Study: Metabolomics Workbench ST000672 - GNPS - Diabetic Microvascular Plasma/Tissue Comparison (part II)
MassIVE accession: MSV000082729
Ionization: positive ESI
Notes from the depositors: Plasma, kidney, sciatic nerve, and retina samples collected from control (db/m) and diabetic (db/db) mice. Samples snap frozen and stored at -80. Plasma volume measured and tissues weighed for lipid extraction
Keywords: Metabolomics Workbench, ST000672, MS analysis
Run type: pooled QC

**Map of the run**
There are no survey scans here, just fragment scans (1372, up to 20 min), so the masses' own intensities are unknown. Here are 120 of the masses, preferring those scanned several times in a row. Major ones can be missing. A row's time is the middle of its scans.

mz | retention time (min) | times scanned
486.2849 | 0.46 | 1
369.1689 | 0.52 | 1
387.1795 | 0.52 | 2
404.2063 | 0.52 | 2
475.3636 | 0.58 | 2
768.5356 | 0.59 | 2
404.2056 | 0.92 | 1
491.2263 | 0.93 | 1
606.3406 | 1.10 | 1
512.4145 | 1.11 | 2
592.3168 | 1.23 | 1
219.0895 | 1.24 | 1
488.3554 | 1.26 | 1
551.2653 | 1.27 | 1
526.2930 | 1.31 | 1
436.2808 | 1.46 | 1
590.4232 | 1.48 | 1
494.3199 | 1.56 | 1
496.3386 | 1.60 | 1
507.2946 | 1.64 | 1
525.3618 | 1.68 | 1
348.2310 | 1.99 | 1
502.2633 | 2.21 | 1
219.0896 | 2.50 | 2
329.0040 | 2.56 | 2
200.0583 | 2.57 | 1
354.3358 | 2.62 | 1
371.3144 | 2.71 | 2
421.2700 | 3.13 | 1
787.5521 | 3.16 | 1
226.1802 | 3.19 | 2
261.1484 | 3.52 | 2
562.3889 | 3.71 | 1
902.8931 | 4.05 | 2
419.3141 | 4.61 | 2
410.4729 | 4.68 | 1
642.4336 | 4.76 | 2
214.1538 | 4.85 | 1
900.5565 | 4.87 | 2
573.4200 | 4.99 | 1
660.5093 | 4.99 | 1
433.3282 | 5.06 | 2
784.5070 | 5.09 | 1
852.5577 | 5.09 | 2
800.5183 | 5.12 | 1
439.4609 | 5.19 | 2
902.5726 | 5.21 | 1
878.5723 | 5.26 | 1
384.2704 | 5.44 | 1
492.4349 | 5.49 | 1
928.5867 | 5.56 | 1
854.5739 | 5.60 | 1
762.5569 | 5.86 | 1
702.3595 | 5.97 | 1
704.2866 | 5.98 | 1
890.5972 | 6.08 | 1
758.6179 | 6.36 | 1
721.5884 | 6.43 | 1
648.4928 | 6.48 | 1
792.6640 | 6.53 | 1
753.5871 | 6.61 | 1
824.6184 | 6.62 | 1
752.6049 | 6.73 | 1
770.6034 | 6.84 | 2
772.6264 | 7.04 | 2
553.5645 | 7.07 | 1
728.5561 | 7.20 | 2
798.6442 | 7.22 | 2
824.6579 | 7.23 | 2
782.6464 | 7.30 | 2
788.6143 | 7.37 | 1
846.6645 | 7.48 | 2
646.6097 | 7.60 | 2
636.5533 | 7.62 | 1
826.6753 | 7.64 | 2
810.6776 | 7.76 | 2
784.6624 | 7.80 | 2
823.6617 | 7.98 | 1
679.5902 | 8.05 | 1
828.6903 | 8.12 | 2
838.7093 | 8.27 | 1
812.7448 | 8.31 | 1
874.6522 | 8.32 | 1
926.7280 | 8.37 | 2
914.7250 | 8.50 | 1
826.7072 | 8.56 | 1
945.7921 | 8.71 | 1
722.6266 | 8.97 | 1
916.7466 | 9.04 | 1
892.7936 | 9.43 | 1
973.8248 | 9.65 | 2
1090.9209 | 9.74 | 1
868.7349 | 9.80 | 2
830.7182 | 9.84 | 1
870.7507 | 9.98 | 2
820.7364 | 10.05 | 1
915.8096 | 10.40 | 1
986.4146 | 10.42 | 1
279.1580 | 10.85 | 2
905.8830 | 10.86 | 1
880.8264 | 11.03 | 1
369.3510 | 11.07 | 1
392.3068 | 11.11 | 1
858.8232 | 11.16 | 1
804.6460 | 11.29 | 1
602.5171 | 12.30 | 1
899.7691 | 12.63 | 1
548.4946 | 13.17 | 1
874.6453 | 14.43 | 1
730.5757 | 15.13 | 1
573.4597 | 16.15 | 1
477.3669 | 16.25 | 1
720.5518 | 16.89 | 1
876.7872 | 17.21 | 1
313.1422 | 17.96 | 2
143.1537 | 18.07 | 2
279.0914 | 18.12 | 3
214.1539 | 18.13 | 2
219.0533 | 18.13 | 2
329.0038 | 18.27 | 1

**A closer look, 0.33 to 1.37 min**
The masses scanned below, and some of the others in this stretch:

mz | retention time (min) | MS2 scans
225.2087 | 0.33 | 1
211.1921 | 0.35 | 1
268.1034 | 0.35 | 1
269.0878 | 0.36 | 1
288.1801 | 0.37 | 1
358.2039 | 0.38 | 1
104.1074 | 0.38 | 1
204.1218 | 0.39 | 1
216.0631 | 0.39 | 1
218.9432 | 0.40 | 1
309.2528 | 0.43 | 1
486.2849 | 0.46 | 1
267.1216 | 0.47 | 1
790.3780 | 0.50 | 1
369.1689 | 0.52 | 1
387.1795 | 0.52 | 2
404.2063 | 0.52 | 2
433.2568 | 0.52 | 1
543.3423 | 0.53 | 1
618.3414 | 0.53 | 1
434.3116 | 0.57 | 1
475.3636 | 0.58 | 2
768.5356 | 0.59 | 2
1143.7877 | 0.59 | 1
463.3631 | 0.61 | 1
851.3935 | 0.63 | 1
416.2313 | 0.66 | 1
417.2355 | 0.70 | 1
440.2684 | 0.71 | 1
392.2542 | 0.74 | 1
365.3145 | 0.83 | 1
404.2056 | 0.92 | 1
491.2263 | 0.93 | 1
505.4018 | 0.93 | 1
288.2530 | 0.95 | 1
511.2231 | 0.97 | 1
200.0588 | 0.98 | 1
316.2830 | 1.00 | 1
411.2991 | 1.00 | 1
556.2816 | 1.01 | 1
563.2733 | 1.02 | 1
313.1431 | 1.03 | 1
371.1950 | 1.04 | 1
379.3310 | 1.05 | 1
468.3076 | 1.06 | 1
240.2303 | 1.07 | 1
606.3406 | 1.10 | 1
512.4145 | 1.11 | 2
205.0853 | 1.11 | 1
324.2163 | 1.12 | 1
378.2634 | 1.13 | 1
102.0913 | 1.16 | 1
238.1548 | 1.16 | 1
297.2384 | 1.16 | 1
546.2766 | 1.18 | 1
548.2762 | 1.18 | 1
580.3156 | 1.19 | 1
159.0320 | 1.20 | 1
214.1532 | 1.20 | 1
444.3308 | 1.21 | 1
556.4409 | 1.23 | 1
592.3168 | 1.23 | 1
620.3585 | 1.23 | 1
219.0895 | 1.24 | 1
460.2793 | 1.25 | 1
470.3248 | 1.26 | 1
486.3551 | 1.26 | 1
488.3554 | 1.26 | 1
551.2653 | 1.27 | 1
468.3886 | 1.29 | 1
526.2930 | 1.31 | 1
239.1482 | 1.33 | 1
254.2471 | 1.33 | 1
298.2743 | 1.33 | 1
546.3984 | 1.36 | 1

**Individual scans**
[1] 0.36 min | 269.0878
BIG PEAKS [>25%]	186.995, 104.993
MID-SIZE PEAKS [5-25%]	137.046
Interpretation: Tentative composition C10H13N4O5+.

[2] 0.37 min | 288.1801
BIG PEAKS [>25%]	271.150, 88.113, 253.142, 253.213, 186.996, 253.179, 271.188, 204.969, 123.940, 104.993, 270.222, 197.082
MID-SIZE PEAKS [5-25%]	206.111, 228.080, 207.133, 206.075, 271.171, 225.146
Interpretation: Low-mass fragments fit 88.113 C5H14N+.

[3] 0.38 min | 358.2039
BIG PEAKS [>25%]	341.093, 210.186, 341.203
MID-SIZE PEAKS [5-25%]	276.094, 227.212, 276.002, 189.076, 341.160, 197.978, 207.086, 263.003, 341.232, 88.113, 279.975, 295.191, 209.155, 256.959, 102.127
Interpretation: Low-mass fragments fit 102.127 C6H16N+, 88.113 C5H14N+.

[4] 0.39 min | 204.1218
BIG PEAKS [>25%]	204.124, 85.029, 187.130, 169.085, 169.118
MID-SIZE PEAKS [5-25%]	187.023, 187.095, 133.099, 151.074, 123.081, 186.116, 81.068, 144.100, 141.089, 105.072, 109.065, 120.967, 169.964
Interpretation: Mass differences fit NH3 to 187.095, H2O + NH3 to 169.085. Fragments: 169.085 C9H13O3+, 85.029 C4H5O2+. Composition C9H18NO4+; not identified further.

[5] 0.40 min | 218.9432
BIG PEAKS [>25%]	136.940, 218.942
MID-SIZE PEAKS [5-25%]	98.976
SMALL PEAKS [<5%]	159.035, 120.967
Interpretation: Reads as inorganic or metal-containing ion. Estimated probability 0.80.

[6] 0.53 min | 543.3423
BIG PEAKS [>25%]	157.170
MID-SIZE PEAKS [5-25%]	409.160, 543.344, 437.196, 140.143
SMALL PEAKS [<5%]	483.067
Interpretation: Low-mass fragments fit 157.170 C9H21N2+, 140.143 C9H18N+.

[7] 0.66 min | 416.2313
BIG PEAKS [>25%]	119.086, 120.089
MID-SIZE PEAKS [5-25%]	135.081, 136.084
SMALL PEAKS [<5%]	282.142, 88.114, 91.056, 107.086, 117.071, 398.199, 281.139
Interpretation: Low-mass fragments fit 135.081 C9H11O+, 119.086 C9H11+.

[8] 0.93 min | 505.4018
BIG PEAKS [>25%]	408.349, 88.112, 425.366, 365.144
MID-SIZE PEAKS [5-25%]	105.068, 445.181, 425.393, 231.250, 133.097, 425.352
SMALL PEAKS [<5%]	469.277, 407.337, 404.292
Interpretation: Low-mass fragments fit 133.097 C5H13N2O2+, 88.112 C5H14N+.

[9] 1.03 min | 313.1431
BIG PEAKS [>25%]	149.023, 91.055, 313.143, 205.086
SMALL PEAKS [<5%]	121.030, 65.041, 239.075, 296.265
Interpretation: Fragments: 205.086 C12H13O3+, 149.023 C8H5O3+, 91.055 C7H7+. [M+H]+ of C19H20O4; probably Benzyl butyl phthalate, CCCCOC(=O)c1ccccc1C(=O)OCc1ccccc1 or a near isomer. Estimated probability 0.81. Likely class: Benzene and substituted derivatives.
Ranked candidates for C19H20O4 [M+H]+: Benzyl butyl phthalate, CCCCOC(=O)c1ccccc1C(=O)OCc1ccccc1 45%; none of these 55%

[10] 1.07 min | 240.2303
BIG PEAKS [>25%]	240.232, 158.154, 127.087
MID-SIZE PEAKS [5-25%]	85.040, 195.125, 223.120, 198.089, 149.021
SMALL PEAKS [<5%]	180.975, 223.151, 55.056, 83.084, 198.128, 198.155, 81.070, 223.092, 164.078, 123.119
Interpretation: Composition C15H30NO+; not identified further. This scan alone may not settle the call.

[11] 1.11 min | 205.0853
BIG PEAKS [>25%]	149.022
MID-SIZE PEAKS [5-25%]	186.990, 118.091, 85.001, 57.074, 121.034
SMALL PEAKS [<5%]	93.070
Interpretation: Composition C12H13O3+; not identified further. This scan alone may not settle the call.

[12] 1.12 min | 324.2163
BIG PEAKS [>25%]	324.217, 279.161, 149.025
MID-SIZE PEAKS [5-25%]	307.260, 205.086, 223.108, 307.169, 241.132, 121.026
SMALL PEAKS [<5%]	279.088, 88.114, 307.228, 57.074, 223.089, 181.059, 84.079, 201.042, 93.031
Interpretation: Mass differences fit C2H7N to 279.161. Composition C18H30NO4+; not identified further. This scan alone may not settle the call.

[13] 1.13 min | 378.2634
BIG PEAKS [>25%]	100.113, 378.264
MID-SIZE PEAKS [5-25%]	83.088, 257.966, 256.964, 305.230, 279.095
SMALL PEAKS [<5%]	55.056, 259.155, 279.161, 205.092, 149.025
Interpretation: C22H36NO4+; most likely C22H35NO4 as [M+H]+. No structure assigned. Estimated probability 0.79. Likely class: Benzene and substituted derivatives. This scan alone may not settle the call.
Ranked candidates for C22H35NO4 [M+H]+: CCCCCCCCOC(=O)c1ccccc1C(=O)OCCN(CC)CC 14%; none of these 86%

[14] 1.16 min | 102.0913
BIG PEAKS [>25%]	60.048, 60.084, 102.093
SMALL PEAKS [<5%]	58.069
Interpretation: Tentative composition C5H12NO+.

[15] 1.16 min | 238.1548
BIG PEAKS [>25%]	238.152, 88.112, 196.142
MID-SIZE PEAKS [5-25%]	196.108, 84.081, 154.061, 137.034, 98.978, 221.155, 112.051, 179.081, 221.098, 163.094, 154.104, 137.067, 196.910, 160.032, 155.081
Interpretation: Mass differences fit C3H6 to 196.108, C3H9N to 179.081. Low-mass fragments fit 154.061 C6H8N3O2+, 88.112 C5H14N+, 84.081 C5H10N+.

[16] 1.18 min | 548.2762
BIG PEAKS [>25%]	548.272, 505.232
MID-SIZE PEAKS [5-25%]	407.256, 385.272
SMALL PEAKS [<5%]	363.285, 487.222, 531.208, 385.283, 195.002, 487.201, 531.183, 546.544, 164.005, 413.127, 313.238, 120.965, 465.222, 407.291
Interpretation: Assigned product ions: 505.232 C25H39NaO7P+, 487.222 C25H37NaO6P+, 313.238 C18H33O4+, 195.002 C3H9NaO6P+. A weak lead: LPE 22:6, C27H44NO7P, [M+Na]+. Estimated probability 0.64.

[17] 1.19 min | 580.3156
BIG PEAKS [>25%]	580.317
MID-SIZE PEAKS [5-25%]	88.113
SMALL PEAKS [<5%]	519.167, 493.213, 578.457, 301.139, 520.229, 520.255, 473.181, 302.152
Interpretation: Low-mass fragments fit 88.113 C5H14N+.

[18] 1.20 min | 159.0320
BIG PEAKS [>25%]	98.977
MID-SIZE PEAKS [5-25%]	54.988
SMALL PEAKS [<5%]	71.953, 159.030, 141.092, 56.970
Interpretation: Reads as inorganic or metal-containing ion. Estimated probability 0.80.

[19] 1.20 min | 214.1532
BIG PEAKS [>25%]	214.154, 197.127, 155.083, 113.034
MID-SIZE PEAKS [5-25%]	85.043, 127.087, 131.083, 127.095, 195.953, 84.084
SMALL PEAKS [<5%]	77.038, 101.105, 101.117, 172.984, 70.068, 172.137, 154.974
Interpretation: Mass differences fit NH3 to 197.127. Low-mass fragments fit 113.034 C4H5N2O2+.

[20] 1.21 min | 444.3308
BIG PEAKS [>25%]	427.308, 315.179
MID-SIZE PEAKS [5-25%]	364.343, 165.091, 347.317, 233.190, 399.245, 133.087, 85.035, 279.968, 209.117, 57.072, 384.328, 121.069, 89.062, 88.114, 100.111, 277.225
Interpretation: Composition C24H46NO6+; not identified further. This scan alone may not settle the call.

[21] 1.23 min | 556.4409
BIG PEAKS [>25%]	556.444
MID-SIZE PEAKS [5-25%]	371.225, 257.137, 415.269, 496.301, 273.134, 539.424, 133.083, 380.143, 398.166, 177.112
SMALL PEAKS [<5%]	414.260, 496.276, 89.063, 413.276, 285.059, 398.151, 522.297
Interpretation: Assigned product ions: 273.134 C13H21O6+, 257.137 C13H21O5+, 177.112 C8H17O4+. C28H62NO9+; most likely C28H58O9 as [M+NH4]+. No structure assigned.

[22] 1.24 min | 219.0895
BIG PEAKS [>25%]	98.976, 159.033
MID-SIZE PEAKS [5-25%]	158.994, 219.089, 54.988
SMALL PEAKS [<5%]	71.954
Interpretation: Reads as metal adduct ion. Estimated probability 0.71.

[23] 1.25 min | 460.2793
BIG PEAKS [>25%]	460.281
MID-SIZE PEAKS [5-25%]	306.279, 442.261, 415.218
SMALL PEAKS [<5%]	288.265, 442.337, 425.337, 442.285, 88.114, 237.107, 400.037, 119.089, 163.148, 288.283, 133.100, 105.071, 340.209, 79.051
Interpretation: Low-mass fragments fit 163.148 C12H19+, 133.100 C10H13+.

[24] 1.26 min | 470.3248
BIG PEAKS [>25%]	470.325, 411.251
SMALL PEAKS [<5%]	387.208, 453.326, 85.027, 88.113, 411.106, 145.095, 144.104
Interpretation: Mass differences fit C3H9N to 411.251. Ranked ion formulas (unconfirmed): C29H44NO4+, score 0.56. If right, neutral C29H43NO4, [M+H]+.

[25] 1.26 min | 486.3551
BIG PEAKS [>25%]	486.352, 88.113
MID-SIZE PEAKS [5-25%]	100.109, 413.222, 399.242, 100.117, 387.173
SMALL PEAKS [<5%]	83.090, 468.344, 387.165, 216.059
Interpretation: Low-mass fragments fit 88.113 C5H14N+. Ranked ion formulas (unconfirmed): C30H48NO4+, score 0.59.

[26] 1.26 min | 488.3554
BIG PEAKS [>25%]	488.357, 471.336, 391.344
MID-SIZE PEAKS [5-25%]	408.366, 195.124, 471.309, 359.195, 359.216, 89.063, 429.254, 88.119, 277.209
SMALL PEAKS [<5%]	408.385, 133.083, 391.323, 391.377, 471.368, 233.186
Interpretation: Composition C26H50NO7+; not identified further. This scan alone may not settle the call.

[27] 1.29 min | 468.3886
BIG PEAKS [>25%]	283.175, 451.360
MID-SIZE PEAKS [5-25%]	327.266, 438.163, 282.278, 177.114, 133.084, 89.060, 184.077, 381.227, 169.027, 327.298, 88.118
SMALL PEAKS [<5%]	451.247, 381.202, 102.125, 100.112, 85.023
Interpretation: Tentative composition C24H54NO7+. The call may need more than this one scan. Estimated probability 0.64.

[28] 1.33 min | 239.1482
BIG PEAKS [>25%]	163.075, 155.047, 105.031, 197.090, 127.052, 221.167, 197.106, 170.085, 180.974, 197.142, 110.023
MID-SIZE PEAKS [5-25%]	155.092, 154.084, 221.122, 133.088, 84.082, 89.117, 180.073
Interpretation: Low-mass fragments fit 155.092 C6H11N4O+, 110.023 C5H4NO2+, 84.082 C5H10N+.

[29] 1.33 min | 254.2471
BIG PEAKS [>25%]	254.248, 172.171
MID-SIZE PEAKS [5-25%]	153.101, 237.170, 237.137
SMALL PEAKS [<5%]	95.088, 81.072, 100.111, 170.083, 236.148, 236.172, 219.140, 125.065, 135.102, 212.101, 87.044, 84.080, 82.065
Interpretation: Fragment formulas: 84.080 C5H10N+, 82.065 C5H8N+. Tentative composition C16H32NO+.

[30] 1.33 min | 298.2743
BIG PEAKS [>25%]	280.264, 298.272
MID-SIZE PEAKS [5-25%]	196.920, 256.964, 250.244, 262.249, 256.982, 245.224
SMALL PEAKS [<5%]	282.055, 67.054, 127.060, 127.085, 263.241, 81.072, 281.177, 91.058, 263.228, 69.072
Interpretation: Composition C18H36NO2+; not identified further. This scan alone may not settle the call. Estimated probability 0.94.

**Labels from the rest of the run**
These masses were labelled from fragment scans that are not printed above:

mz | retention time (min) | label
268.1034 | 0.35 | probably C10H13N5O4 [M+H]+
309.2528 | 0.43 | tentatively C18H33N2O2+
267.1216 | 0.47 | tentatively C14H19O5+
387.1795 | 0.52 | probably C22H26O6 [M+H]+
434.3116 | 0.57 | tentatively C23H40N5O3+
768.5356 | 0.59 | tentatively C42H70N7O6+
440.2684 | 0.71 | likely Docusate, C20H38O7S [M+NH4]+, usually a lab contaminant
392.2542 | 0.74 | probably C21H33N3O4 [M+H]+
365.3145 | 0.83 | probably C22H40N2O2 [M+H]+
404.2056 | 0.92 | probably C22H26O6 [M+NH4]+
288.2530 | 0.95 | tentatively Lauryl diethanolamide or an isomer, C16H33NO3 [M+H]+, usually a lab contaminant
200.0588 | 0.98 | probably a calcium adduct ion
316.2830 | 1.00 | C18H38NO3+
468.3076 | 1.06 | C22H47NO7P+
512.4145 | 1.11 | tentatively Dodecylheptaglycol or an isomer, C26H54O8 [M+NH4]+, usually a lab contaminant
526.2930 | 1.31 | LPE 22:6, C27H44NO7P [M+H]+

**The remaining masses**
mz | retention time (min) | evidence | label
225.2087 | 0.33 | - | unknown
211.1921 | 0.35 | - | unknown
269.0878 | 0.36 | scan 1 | tentatively C10H13N4O5+
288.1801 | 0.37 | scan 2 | unknown
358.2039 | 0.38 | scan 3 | unknown
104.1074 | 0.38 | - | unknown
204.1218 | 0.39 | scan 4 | probably C9H18NO4+
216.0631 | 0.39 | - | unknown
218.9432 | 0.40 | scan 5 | probably an inorganic or metal-containing ion
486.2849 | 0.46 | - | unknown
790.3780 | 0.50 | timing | probably [2M+NH4]+ of the molecule that gives 387.1795 (C22H26O6)
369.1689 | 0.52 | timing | probably [M+H-H2O]+ of the molecule that gives 387.1795 (C22H26O6)
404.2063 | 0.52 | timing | probably [M+NH4]+ of the molecule that gives 387.1795 (C22H26O6)
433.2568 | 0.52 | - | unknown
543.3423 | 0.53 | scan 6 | unknown
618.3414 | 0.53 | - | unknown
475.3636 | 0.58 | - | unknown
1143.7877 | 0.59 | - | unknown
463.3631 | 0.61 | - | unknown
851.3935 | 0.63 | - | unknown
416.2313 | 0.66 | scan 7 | unknown
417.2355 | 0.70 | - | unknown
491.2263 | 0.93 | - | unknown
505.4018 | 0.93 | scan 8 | unknown
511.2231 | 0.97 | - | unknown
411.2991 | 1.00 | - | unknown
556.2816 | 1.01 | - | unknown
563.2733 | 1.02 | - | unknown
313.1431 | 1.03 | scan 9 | likely Benzyl butyl phthalate or an isomer, C19H20O4 [M+H]+, usually a lab contaminant
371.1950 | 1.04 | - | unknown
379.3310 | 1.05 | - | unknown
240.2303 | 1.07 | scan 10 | probably C15H30NO+
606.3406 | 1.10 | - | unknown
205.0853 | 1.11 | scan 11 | probably C12H13O3+
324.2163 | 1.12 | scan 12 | probably C18H30NO4+
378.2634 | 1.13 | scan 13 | probably C22H35NO4 [M+H]+
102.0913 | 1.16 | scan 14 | tentatively C5H12NO+
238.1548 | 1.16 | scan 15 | unknown
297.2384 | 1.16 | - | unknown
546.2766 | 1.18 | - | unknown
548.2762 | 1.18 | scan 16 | tentatively LPE 22:6, C27H44NO7P [M+Na]+
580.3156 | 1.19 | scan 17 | unknown
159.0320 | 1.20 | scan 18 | probably an inorganic or metal-containing ion
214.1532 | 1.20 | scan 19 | unknown
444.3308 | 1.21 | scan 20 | probably C24H46NO6+
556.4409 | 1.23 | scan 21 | probably C28H58O9 [M+NH4]+
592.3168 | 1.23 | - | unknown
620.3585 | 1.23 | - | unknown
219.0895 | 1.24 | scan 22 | probably a metal adduct ion
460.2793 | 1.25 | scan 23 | unknown
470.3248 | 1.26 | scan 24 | unknown
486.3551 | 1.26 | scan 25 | unknown
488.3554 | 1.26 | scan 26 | probably C26H50NO7+
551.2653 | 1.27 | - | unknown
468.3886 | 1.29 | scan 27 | tentatively C24H54NO7+
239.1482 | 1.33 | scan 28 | unknown
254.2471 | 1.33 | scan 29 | tentatively C16H32NO+
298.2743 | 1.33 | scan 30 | probably C18H36NO2+
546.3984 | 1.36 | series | likely an ethoxylated polymer, one of a series with steps of C2H4O

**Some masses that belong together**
- At 0.52 min, 4 masses probably come from one molecule, C22H26O6: 387.1795 [M+H]+, 404.2063 [M+NH4]+, 369.1689 [M+H-H2O]+ and 790.3780 [2M+NH4]+.